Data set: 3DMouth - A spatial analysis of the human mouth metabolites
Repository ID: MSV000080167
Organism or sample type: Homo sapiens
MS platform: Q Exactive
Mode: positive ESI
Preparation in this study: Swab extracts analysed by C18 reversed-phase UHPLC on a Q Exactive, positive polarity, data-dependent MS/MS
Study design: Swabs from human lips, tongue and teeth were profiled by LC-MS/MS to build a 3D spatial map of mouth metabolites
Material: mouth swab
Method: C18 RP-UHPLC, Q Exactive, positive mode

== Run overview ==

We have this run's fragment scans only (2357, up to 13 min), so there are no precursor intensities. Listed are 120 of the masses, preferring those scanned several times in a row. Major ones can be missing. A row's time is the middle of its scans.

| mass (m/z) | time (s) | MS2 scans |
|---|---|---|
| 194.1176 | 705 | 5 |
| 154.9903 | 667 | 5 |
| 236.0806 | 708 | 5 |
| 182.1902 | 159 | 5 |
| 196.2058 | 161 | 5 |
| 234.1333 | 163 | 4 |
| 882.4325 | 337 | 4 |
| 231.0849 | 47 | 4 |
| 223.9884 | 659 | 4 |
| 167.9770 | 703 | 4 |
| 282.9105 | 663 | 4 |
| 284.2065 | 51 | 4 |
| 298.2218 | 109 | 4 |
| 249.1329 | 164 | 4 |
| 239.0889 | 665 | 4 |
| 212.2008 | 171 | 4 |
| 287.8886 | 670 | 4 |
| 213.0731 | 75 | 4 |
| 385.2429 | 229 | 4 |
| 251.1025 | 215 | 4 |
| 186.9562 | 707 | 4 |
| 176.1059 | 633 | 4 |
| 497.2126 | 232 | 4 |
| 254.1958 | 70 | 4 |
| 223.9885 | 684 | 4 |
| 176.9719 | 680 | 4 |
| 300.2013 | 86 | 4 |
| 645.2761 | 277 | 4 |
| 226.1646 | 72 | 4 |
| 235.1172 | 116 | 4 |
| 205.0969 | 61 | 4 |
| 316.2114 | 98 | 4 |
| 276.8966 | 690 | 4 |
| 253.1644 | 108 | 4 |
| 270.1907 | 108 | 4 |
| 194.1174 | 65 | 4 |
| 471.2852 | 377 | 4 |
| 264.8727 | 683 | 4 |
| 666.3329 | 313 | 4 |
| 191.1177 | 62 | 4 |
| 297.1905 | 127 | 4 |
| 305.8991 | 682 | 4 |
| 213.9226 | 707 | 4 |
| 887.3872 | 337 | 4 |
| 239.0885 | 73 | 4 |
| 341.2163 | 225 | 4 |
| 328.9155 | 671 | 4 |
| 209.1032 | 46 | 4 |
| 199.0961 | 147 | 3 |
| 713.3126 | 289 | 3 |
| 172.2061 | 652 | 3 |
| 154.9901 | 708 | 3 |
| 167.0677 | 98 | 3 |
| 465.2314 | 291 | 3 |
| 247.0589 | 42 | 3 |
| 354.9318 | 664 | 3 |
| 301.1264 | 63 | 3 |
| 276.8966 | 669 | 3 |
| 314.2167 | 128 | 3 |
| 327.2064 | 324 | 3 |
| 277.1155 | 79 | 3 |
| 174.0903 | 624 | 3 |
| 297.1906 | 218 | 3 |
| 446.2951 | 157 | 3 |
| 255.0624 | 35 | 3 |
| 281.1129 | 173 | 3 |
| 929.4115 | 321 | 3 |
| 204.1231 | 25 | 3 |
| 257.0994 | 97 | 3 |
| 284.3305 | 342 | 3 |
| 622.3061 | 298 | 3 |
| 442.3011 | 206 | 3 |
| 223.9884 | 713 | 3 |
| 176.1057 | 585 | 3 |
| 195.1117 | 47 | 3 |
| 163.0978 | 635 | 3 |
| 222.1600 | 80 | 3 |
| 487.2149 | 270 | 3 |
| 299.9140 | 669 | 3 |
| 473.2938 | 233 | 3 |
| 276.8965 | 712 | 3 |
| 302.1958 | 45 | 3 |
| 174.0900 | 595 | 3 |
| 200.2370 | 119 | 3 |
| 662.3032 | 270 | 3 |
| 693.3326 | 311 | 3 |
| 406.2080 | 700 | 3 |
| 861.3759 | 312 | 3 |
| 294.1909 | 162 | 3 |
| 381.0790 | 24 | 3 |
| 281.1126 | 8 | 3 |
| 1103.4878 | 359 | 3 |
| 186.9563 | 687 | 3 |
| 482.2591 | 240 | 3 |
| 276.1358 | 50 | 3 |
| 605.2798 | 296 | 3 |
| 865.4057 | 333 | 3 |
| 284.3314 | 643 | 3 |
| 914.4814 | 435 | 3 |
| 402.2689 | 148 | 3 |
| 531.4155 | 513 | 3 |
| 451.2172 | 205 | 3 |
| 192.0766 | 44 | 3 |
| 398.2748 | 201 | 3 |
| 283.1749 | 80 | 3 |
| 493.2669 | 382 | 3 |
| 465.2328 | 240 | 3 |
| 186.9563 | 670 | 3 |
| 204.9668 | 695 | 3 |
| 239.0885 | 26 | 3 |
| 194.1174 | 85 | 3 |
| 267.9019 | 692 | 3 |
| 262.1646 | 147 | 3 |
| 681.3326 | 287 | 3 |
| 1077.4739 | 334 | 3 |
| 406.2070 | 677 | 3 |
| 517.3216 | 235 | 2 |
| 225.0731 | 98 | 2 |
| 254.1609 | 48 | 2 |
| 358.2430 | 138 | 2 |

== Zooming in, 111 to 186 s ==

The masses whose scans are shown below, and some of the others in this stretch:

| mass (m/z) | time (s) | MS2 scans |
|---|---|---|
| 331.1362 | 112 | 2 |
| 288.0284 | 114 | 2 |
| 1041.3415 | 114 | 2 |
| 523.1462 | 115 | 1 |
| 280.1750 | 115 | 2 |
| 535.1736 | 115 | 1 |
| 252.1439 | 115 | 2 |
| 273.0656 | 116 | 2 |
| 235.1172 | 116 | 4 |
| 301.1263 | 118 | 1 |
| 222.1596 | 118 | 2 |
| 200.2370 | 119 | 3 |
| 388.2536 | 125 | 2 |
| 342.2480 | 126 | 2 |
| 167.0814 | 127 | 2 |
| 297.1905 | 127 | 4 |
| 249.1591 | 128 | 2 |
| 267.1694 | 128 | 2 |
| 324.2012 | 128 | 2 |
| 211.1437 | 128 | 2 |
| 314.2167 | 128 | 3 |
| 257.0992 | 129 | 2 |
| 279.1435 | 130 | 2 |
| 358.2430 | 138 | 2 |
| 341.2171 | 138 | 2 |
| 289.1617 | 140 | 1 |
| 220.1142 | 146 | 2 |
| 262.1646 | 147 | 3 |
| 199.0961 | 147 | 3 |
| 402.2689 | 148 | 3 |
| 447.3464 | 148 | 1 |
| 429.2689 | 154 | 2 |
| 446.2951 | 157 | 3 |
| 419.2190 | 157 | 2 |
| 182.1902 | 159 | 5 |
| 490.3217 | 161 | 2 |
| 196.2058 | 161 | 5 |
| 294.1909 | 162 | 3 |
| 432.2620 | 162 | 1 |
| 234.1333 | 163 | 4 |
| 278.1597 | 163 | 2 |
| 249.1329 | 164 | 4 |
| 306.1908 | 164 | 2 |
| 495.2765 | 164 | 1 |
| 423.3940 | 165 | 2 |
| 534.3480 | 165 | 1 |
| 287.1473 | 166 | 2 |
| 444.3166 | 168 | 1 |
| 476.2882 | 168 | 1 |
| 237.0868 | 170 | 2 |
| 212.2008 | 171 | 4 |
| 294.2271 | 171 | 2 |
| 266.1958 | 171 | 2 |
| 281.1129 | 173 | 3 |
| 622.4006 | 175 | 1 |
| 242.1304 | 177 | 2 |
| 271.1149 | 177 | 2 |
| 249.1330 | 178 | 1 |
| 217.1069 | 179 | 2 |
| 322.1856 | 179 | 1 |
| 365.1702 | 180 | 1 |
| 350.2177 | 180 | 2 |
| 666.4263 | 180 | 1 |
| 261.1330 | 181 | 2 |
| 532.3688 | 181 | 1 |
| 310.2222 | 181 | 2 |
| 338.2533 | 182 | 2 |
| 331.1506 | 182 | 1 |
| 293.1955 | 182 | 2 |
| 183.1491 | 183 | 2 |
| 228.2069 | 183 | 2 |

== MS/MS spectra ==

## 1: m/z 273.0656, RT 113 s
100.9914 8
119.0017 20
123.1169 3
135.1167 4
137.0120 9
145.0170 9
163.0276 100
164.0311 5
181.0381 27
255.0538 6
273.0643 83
Ranked ion formulas (unconfirmed): C9H13N4O4S+ 0.23.

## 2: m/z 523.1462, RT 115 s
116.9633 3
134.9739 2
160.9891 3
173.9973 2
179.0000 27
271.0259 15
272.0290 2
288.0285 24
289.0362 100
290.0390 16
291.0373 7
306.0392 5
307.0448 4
Ranked ion formulas (unconfirmed): C23H28N2O10P+ 0.11.

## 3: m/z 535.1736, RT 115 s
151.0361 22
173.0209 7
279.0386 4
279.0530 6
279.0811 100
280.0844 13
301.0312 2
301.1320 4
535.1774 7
Ranked ion formulas (unconfirmed): C25H31N2O9S+ 0.14.

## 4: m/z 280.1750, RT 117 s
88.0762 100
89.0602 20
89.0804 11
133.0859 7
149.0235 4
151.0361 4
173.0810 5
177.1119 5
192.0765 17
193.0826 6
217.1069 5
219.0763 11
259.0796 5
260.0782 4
Best ion formula, uncertain: C12H26NO6+. This scan alone may not settle the call.
Peak formulas, by exact mass: 217.1069 = C10H17O5+; 177.1119 = C8H17O4+ (C4H9NO2 lost); 89.0602 = C4H9O2+ (C8H17NO4 lost)

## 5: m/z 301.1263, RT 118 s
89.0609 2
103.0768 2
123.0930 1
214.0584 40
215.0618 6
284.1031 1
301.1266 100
Ion C13H18N4NaO3+, likely [M+Na]+ of C13H18N4O3; structure open. This ion alone may not settle the call.
Peak formulas, by exact mass: 301.1266 = C13H18N4NaO3+ precursor; 214.0584 = C9H9N3NaO2+ (C4H9NO lost); 103.0768 = C5H11O2+ (C8H7N4NaO lost)

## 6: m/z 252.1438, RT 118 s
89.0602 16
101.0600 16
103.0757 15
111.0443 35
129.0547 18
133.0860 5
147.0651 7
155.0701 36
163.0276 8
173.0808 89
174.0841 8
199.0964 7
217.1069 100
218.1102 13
[M+NH4]+ of C10H18O6; a weak lead is 6-[2-(2-hydroxyethoxy)ethoxy]-6-oxohexanoic acid, O=C(O)CCCCC(=O)OCCOCCO or something close to it.
Structure candidates for C10H18O6 [M+NH4]+, most likely first: 6-[2-(2-hydroxyethoxy)ethoxy]-6-oxohexanoic acid, O=C(O)CCCCC(=O)OCCOCCO, p=0.41; bis(2-hydroxyethyl) hexanedioate, O=C(CCCCC(=O)OCCO)OCCO, p=0.22; bis(2-hydroxyethyl) 3-methylpentanedioate, CC(CC(=O)OCCO)CC(=O)OCCO, p=0.04; none of these, p=0.33
Peak formulas, by exact mass: 217.1069 = C10H17O5+ (H2O + NH3 lost); 199.0964 = C10H15O4+ (2 H2O + NH3 lost); 147.0651 = C6H11O4+ (C4H11NO2 lost); 129.0547 = C6H9O3+; 111.0443 = C6H7O2+; 103.0757 = C5H11O2+ (C5H11NO4 lost); 101.0600 = C5H9O2+ (C5H13NO4 lost); 89.0602 = C4H9O2+ (C6H13NO4 lost)

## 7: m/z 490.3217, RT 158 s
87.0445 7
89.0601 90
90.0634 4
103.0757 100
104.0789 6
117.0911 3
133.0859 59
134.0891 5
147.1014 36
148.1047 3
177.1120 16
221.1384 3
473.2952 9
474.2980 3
[M+NH4]+ of C21H44O11, probably COCCOCCOCCOCCOCCOCCOCCOCCOCCOCCO. Class: Organooxygen compounds.
Structure candidates for C21H44O11 [M+NH4]+, most likely first: COCCOCCOCCOCCOCCOCCOCCOCCOCCOCCO, p=0.75; none of these, p=0.25
Peak formulas, by exact mass: 473.2952 = C21H45O11+ (NH3 lost); 177.1120 = C8H17O4+; 147.1014 = C7H15O3+ (*CCOCCOCCOC); 103.0757 = C5H11O2+ (*CCOCCOC); 89.0601 = C4H9O2+; 87.0445 = C4H7O2+

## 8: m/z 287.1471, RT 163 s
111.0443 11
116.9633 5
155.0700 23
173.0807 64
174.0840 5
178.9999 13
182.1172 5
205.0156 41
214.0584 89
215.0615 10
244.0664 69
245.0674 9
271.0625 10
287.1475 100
Best ion formula, uncertain: C13H20N4NaO2+. This ion alone may not settle the call.
Peak formulas, by exact mass: 287.1475 = C13H20N4NaO2+ precursor; 214.0584 = C9H9N3NaO2+ (C4H11N lost); 111.0443 = C6H7O2+ (C7H13N4Na lost)

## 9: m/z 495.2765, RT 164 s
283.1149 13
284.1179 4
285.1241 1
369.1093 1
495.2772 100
Comes out with scan 7, and the two masses fit one molecule, C21H44O11, as [M+NH4]+ there and [M+Na]+ here. So this ion is probably C21H44NaO11+.

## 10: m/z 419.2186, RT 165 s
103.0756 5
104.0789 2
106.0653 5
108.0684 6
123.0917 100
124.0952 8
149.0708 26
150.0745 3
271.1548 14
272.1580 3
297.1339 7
[M+H]+ of C23H26N6O2; a weak lead is Cc1ccc(NC(=O)NC(C)c2ccccn2)cc1NC(=O)NC(C)c1ccccn1 or something close to it. Class: Benzene and substituted derivatives.
Peak formulas, by exact mass: 297.1339 = C16H17N4O2+ (C7H10N2 lost); 271.1548 = C15H19N4O+ (C8H8N2O lost); 149.0708 = C8H9N2O+; 123.0917 = C7H11N2+; 106.0653 = C7H8N+; 103.0756 = C5H11O2+

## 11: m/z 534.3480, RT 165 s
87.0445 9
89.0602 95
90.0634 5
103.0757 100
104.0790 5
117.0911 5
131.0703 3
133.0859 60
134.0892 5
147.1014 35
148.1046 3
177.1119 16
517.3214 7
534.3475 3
[M+NH4]+ of C23H48O12, probably COCCOCCOCCOCCOCCOCCOCCOCCOCCOCCOCCO. Class: Organooxygen compounds.
Structure candidates for C23H48O12 [M+NH4]+, most likely first: COCCOCCOCCOCCOCCOCCOCCOCCOCCOCCOCCO, p=0.77; none of these, p=0.23
Peak formulas, by exact mass: 534.3475 = C23H52NO12+ precursor; 517.3214 = C23H49O12+ (NH3 lost); 177.1119 = C8H17O4+; 147.1014 = C7H15O3+ (*CCOCCOCCOC); 117.0911 = C6H13O2+; 103.0757 = C5H11O2+ (*CCOCCOC); 89.0602 = C4H9O2+; 87.0445 = C4H7O2+

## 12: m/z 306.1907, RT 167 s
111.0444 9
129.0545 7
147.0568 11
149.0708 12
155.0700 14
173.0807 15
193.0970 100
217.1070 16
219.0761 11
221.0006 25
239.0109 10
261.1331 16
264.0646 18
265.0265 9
Best ion formula, uncertain: C14H28NO6+. This scan alone may not settle the call.
Peak formulas, by exact mass: 261.1331 = C12H21O6+ (C2H7N lost); 217.1070 = C10H17O5+ (C4H11NO lost); 129.0545 = C6H9O3+ (C8H19NO3 lost); 111.0444 = C6H7O2+

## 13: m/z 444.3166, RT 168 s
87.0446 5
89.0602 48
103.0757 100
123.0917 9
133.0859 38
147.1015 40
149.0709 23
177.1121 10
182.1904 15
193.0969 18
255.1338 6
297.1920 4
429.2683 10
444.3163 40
Best ion formula, uncertain: C20H46NO9+.
Peak formulas, by exact mass: 444.3163 = C20H46NO9+ precursor; 297.1920 = C13H29O7+ (C7H17NO2 lost); 182.1904 = C12H24N+; 177.1121 = C8H17O4+; 147.1015 = C7H15O3+; 103.0757 = C5H11O2+; 89.0602 = C4H9O2+; 87.0446 = C4H7O2+

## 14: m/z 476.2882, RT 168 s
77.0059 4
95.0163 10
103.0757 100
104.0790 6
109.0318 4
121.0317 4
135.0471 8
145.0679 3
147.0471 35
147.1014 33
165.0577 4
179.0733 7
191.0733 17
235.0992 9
Best ion formula, uncertain: C20H46NO9S+.
Peak formulas, by exact mass: 179.0733 = C7H15O3S+; 147.1014 = C7H15O3+; 147.0471 = C6H11O2S+; 135.0471 = C5H11O2S+; 121.0317 = C4H9O2S+; 103.0757 = C5H11O2+; 95.0163 = C2H7O2S+; 77.0059 = C2H5OS+

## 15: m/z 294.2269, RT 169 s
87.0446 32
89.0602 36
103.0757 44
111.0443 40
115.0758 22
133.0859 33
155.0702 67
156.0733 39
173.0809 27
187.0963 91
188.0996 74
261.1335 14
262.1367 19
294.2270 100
Ion C14H32NO5+, likely [M+NH4]+ of C14H28O5; structure open. This scan alone may not settle the call.
Peak formulas, by exact mass: 294.2270 = C14H32NO5+ precursor; 115.0758 = C6H11O2+; 111.0443 = C6H7O2+; 103.0757 = C5H11O2+ (C9H21NO3 lost); 89.0602 = C4H9O2+; 87.0446 = C4H7O2+

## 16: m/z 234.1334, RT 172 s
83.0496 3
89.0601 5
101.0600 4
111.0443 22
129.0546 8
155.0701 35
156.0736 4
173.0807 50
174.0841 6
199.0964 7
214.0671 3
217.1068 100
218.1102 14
Ion formula C10H20NO5+; adduct and structure open.
Peak formulas, by exact mass: 217.1068 = C10H17O5+ (NH3 lost); 199.0964 = C10H15O4+ (H2O + NH3 lost); 129.0546 = C6H9O3+ (C4H11NO2 lost); 111.0443 = C6H7O2+; 101.0600 = C5H9O2+ (C5H11NO3 lost); 89.0601 = C4H9O2+ (C6H11NO3 lost)

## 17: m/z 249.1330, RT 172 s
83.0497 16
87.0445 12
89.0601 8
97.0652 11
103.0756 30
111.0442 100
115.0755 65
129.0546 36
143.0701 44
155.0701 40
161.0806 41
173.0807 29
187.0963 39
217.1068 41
Ion C11H21O6+, likely [M+H]+ of C11H20O6; structure open.
Structure candidates for C11H20O6 [M+H]+, most likely first: 6-O-[2-(2-hydroxyethoxy)ethyl] 1-O-methyl hexanedioate, COC(=O)CCCCC(=O)OCCOCCO (in silico), p=0.13; O=C(O)CCCCCC(=O)OCCOCCO (in silico), p=0.04; none of these, p=0.83
Peak formulas, by exact mass: 217.1068 = C10H17O5+ (CH4O lost); 187.0963 = C9H15O4+ (C2H6O2 lost); 161.0806 = C7H13O4+ (C4H8O2 lost); 143.0701 = C7H11O3+ (C4H10O3 lost); 129.0546 = C6H9O3+ (C5H12O3 lost); 115.0755 = C6H11O2+ (C5H10O4 lost); 111.0442 = C6H7O2+; 103.0756 = C5H11O2+ (C6H10O4 lost); 97.0652 = C6H9O+ (C5H12O5 lost); 89.0601 = C4H9O2+ (C7H12O4 lost); 87.0445 = C4H7O2+ (C7H14O4 lost); 83.0497 = C5H7O+ (C6H14O5 lost)

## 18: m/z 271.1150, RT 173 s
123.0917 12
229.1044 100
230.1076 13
Ion C11H20NaO6+, likely [M+Na]+ of C11H20O6; structure open. This ion alone may not settle the call.
Peak formulas, by exact mass: 229.1044 = C9H18NaO5+ (C2H2O lost)

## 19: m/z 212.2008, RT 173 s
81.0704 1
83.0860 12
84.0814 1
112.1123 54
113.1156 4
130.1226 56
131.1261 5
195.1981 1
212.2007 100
Ion C13H26NO+, likely [M+H]+ of C13H25NO; structure open.
Structure candidates for C13H25NO [M+H]+, most likely first: N-cyclohexyl-N-methylcyclohexanamine oxide, C[N+]([O-])(C1CCCCC1)C1CCCCC1 (in silico), p=0.09; 2-[cyclohexyl(methyl)amino]cyclohexan-1-ol, CN(C1CCCCC1)C1CCCCC1O, p=0.07; none of these, p=0.84
Peak formulas, by exact mass: 212.2007 = C13H26NO+ precursor; 130.1226 = C7H16NO+ (C6H10 lost); 112.1123 = C7H14N+ (C6H12O lost); 83.0860 = C6H11+ (C7H15NO lost)

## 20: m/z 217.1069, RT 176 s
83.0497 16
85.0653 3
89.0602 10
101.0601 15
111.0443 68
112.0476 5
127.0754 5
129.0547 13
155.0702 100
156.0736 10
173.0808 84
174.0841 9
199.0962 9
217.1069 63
Ion formula C10H17O5+; adduct and structure open.
Peak formulas, by exact mass: 217.1069 = C10H17O5+ precursor; 199.0962 = C10H15O4+ (H2O lost); 129.0547 = C6H9O3+ (C4H8O2 lost); 127.0754 = C7H11O2+ (C3H6O3 lost); 111.0443 = C6H7O2+ (C4H10O3 lost); 101.0601 = C5H9O2+ (C5H8O3 lost); 89.0602 = C4H9O2+ (C6H8O3 lost); 83.0497 = C5H7O+ (C5H10O4 lost)

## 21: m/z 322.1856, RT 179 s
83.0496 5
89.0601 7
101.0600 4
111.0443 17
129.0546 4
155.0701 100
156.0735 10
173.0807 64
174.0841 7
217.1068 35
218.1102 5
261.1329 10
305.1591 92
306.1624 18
[M+NH4]+ of C14H24O7; best candidate, uncertain: 1,4,7,10,13-pentaoxacyclononadecane-14,19-dione, O=C1CCCCC(=O)OCCOCCOCCOCCO1.
Structure candidates for C14H24O7 [M+NH4]+, most likely first: 1,4,7,10,13-pentaoxacyclononadecane-14,19-dione, O=C1CCCCC(=O)OCCOCCOCCOCCO1, p=0.52; none of these, p=0.48
Peak formulas, by exact mass: 305.1591 = C14H25O7+ (NH3 lost); 261.1329 = C12H21O6+ (C2H7NO lost); 217.1068 = C10H17O5+ (C4H11NO2 lost); 111.0443 = C6H7O2+; 89.0601 = C4H9O2+; 83.0496 = C5H7O+

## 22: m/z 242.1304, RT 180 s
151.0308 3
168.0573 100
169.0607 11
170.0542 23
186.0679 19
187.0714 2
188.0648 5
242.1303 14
[M+H]+ of C13H20ClNO: threo-Dihydrobupropion, CC(NC(C)(C)C)C(O)c1cccc(Cl)c1. Class: Benzene and substituted derivatives.
Structure candidates for C13H20ClNO [M+H]+, most likely first: threo-Dihydrobupropion, CC(NC(C)(C)C)C(O)c1cccc(Cl)c1, p=0.96; none of these, p=0.04
Peak formulas, by exact mass: 242.1303 = C13H21ClNO+ precursor; 186.0679 = C9H13ClNO+ (*NC(C)C(O)c1cccc(Cl)c1); 168.0573 = C9H11ClN+ (C4H10O lost)

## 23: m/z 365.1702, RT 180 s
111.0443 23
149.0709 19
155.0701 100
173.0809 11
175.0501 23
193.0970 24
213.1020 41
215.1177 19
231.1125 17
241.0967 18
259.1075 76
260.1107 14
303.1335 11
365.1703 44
Ion C18H25N2O6+, likely [M+H]+ of C18H24N2O6; structure open.
Peak formulas, by exact mass: 365.1703 = C18H25N2O6+ precursor; 303.1335 = C16H19N2O4+ (C2H6O2 lost); 259.1075 = C14H15N2O3+ (C4H10O3 lost); 231.1125 = C13H15N2O2+ (C5H10O4 lost); 215.1177 = C13H15N2O+ (C5H10O5 lost); 213.1020 = C13H13N2O+ (C5H12O5 lost); 193.0970 = C10H13N2O2+ (C8H12O4 lost); 175.0501 = C9H7N2O2+ (C9H18O4 lost); 149.0709 = C8H9N2O+; 111.0443 = C6H7O2+

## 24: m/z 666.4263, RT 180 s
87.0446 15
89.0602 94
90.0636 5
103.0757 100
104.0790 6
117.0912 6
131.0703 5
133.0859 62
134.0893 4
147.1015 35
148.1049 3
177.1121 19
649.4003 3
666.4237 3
[M+NH4]+ of C29H60O15, probably COCCOCCOCCOCCOCCOCCOCCOCCOCCOCCOCCOCCOCCOCCO. Class: Organooxygen compounds.
Structure candidates for C29H60O15 [M+NH4]+, most likely first: COCCOCCOCCOCCOCCOCCOCCOCCOCCOCCOCCOCCOCCOCCO, p=0.72; none of these, p=0.28
Peak formulas, by exact mass: 666.4237 = C29H64NO15+ precursor; 177.1121 = C8H17O4+; 147.1015 = C7H15O3+ (*CCOCCOCCOC); 131.0703 = C6H11O3+; 117.0912 = C6H13O2+; 103.0757 = C5H11O2+ (*CCOCCOC); 89.0602 = C4H9O2+; 87.0446 = C4H7O2+

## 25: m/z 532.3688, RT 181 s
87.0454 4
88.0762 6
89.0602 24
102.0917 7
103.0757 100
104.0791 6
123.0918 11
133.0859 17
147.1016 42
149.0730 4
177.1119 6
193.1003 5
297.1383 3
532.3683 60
Best ion formula, uncertain: C24H54NO11+.
Structure candidates for C24H50O11 [M+NH4]+, most likely first: COCCOCCOCCOCCOCCOCCOCCOCCOCCOCCOC(C)C, p=0.38; none of these, p=0.62
Peak formulas, by exact mass: 532.3683 = C24H54NO11+ precursor; 193.1003 = C15H13+; 177.1119 = C8H17O4+; 147.1016 = C7H15O3+; 103.0757 = C5H11O2+; 89.0602 = C4H9O2+; 87.0454 = C4H7O2+

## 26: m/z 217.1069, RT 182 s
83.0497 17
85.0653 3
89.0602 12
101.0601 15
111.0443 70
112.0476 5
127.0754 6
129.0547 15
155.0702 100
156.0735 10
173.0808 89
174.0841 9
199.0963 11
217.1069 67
Ion formula C10H17O5+; adduct and structure open.
Peak formulas, by exact mass: 217.1069 = C10H17O5+ precursor; 199.0963 = C10H15O4+ (H2O lost); 129.0547 = C6H9O3+ (C4H8O2 lost); 127.0754 = C7H11O2+ (C3H6O3 lost); 111.0443 = C6H7O2+ (C4H10O3 lost); 101.0601 = C5H9O2+ (C5H8O3 lost); 89.0602 = C4H9O2+ (C6H8O3 lost); 83.0497 = C5H7O+ (C5H10O4 lost)

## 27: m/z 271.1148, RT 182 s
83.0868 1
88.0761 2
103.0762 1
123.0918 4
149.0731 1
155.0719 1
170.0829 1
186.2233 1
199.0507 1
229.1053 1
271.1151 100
Ion formula C11H20NaO6+; adduct and structure open. This ion alone may not settle the call.

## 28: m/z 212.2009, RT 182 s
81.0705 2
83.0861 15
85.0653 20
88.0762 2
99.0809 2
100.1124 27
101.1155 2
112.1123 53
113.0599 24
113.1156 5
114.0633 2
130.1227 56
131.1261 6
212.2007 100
Ion C13H26NO+, likely [M+H]+ of C13H25NO; structure open.
Peak formulas, by exact mass: 212.2007 = C13H26NO+ precursor; 130.1227 = C7H16NO+ (C6H10 lost); 112.1123 = C7H14N+ (C6H12O lost); 100.1124 = C6H14N+ (C7H12O lost); 85.0653 = C5H9O+ (C8H17N lost); 83.0861 = C6H11+ (C7H15NO lost)

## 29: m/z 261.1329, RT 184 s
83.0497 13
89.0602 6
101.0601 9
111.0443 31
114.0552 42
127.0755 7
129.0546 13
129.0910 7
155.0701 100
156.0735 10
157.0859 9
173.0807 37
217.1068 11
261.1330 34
Best ion formula, uncertain: C12H21O6+.
Peak formulas, by exact mass: 261.1330 = C12H21O6+ precursor; 217.1068 = C10H17O5+ (C2H4O lost); 157.0859 = C8H13O3+ (C4H8O3 lost); 129.0910 = C7H13O2+ (C5H8O4 lost); 129.0546 = C6H9O3+ (C6H12O3 lost); 127.0755 = C7H11O2+ (C5H10O4 lost); 111.0443 = C6H7O2+ (C6H14O4 lost); 101.0601 = C5H9O2+ (C7H12O4 lost); 89.0602 = C4H9O2+ (C8H12O4 lost); 83.0497 = C5H7O+ (C7H14O5 lost)

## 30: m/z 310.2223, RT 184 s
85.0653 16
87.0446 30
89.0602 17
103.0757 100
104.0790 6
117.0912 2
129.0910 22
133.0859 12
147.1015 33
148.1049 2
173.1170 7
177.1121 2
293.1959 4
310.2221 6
Ion C14H32NO6+, likely [M+NH4]+ of C14H28O6; structure open. Class: Organooxygen compounds.
Structure candidates for C14H28O6 [M+NH4]+, most likely first: C=CCOCCOCCOCCOCCOCCOC, p=0.44; none of these, p=0.56
Peak formulas, by exact mass: 310.2221 = C14H32NO6+ precursor; 147.1015 = C7H15O3+ (C7H17NO3 lost); 129.0910 = C7H13O2+; 103.0757 = C5H11O2+; 89.0602 = C4H9O2+; 87.0446 = C4H7O2+; 85.0653 = C5H9O+

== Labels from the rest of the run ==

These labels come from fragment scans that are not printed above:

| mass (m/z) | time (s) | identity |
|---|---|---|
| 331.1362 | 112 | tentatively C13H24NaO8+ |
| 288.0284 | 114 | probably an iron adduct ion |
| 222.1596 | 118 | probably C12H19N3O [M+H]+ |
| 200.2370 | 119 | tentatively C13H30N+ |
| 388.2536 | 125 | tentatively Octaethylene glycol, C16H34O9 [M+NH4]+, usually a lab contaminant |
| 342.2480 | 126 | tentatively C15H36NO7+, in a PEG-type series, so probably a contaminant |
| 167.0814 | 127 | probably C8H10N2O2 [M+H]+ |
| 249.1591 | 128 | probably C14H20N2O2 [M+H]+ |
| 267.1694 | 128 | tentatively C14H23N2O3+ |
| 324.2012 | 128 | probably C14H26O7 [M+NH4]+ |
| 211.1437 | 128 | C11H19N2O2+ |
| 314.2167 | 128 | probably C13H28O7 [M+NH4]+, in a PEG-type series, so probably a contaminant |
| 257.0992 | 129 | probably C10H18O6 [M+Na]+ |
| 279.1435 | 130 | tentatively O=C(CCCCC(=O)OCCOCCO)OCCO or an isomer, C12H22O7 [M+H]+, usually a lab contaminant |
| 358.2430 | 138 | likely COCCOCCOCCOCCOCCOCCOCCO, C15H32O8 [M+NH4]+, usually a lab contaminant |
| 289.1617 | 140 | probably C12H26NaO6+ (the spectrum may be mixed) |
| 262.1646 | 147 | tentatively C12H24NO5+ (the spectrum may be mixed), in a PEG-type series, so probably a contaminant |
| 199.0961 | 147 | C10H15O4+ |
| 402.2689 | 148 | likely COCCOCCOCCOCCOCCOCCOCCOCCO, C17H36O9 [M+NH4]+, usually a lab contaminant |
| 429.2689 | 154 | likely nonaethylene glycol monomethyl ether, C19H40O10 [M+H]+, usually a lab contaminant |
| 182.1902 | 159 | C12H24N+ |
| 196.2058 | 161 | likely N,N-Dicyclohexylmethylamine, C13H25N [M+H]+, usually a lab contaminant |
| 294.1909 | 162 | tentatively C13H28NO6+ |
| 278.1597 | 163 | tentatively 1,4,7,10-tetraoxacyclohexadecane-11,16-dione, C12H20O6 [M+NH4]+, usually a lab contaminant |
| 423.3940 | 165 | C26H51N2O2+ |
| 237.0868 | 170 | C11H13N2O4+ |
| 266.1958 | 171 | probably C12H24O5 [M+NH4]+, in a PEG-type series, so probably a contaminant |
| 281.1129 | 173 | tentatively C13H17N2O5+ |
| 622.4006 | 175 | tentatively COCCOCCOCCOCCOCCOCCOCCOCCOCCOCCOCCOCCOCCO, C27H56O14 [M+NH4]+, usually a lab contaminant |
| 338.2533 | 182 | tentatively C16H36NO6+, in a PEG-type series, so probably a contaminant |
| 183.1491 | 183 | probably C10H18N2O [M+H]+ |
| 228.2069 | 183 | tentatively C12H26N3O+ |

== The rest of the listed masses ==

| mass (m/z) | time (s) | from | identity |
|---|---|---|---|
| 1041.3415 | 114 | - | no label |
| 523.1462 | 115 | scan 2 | no label |
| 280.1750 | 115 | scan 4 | tentatively C12H26NO6+ |
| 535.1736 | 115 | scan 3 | no label |
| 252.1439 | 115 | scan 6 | tentatively 6-[2-(2-hydroxyethoxy)ethoxy]-6-oxohexanoic acid or an isomer, C10H18O6 [M+NH4]+, usually a lab contaminant |
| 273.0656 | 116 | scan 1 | no label |
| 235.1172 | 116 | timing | probably [M+H]+ of the molecule that gives 252.1439 (C10H18O6), usually a lab contaminant |
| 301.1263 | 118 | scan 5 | probably C13H18N4O3 [M+Na]+ |
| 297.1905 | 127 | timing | probably [M+H]+ of the molecule that gives 314.2167 (C13H28O7), in a PEG-type series, so probably a contaminant |
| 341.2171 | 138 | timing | probably [M+H]+ of the molecule that gives 358.2430 (likely COCCOCCOCCOCCOCCOCCOCCO), usually a lab contaminant |
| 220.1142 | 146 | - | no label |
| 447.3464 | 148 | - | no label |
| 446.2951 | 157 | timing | probably [M+NH4]+ of the molecule that gives 429.2689 (likely nonaethylene glycol monomethyl ether), usually a lab contaminant |
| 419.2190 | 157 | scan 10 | tentatively Cc1ccc(NC(=O)NC(C)c2ccccn2)cc1NC(=O)NC(C)c1ccccn1 or an isomer, C23H26N6O2 [M+H]+ |
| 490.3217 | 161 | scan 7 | likely COCCOCCOCCOCCOCCOCCOCCOCCOCCOCCO, C21H44O11 [M+NH4]+, usually a lab contaminant |
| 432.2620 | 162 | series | likely a PEG-type polymer or detergent, in a series with steps of C2H4O |
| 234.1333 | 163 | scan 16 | C10H20NO5+, in a PEG-type series, so probably a contaminant |
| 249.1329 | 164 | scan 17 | probably C11H20O6 [M+H]+ |
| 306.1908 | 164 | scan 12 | tentatively C14H28NO6+, in a PEG-type series, so probably a contaminant |
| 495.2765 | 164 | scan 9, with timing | probably [M+Na]+ of the molecule that gives 490.3217 (likely COCCOCCOCCOCCOCCOCCOCCOCCOCCOCCO), usually a lab contaminant |
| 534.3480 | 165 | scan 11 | likely COCCOCCOCCOCCOCCOCCOCCOCCOCCOCCOCCO, C23H48O12 [M+NH4]+, usually a lab contaminant |
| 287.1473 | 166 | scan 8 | tentatively C13H20N4NaO2+ |
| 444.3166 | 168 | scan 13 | tentatively C20H46NO9+, in a PEG-type series, so probably a contaminant |
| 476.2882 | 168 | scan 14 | tentatively C20H46NO9S+, in a PEG-type series, so probably a contaminant |
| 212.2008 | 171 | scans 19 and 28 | probably C13H25NO [M+H]+ |
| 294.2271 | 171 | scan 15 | probably C14H28O5 [M+NH4]+, in a PEG-type series, so probably a contaminant |
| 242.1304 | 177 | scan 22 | threo-Dihydrobupropion, C13H20ClNO [M+H]+ |
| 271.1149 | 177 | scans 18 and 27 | probably C11H20O6 [M+Na]+ |
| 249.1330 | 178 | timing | probably [M+H]+ of the molecule that gives 271.1149 (C11H20O6) |
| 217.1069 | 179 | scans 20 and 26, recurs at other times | C10H17O5+ (perhaps background, or a peak's tail) |
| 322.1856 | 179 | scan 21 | tentatively 1,4,7,10,13-pentaoxacyclononadecane-14,19-dione, C14H24O7 [M+NH4]+, usually a lab contaminant |
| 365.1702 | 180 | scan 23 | probably C18H24N2O6 [M+H]+ |
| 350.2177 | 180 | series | likely a PEG-type polymer or detergent, in a series with steps of C2H4O |
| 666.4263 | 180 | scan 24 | likely COCCOCCOCCOCCOCCOCCOCCOCCOCCOCCOCCOCCOCCOCCO, C29H60O15 [M+NH4]+, usually a lab contaminant |
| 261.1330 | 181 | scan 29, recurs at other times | tentatively C12H21O6+ (perhaps background, or a peak's tail) |
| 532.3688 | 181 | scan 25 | tentatively C24H54NO11+, in a PEG-type series, so probably a contaminant |
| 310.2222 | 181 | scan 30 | probably C14H28O6 [M+NH4]+, in a PEG-type series, so probably a contaminant |
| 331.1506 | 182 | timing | probably [M+K]+ of the molecule that gives 310.2222 (C14H28O6), in a PEG-type series, so probably a contaminant |
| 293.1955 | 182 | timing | probably [M+H]+ of the molecule that gives 310.2222 (C14H28O6), in a PEG-type series, so probably a contaminant |

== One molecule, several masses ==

- At 115 s, 2 masses probably come from one molecule, tentatively 6-[2-(2-hydroxyethoxy)ethoxy]-6-oxohexanoic acid or an isomer (C10H18O6), usually a lab contaminant: 252.1439 [M+NH4]+ and 235.1172 [M+H]+.
- At 128 s, 2 masses probably come from one molecule, C13H28O7, in a PEG-type series, so probably a contaminant: 314.2167 [M+NH4]+ and 297.1905 [M+H]+.
- At 138 s, 2 masses probably come from one molecule, likely COCCOCCOCCOCCOCCOCCOCCO (C15H32O8), usually a lab contaminant: 358.2430 [M+NH4]+ and 341.2171 [M+H]+.
- At 154 s, 2 masses probably come from one molecule, likely nonaethylene glycol monomethyl ether (C19H40O10), usually a lab contaminant: 429.2689 [M+H]+ and 446.2951 [M+NH4]+.
- At 161 s, 2 masses probably come from one molecule, likely COCCOCCOCCOCCOCCOCCOCCOCCOCCOCCO (C21H44O11), usually a lab contaminant: 490.3217 [M+NH4]+ and 495.2765 [M+Na]+.
- At 177 s, 2 masses probably come from one molecule, C11H20O6: 271.1149 [M+Na]+ and 249.1330 [M+H]+.
- At 181 s, 3 masses probably come from one molecule, C14H28O6, in a PEG-type series, so probably a contaminant: 310.2222 [M+NH4]+, 293.1955 [M+H]+ and 331.1506 [M+K]+.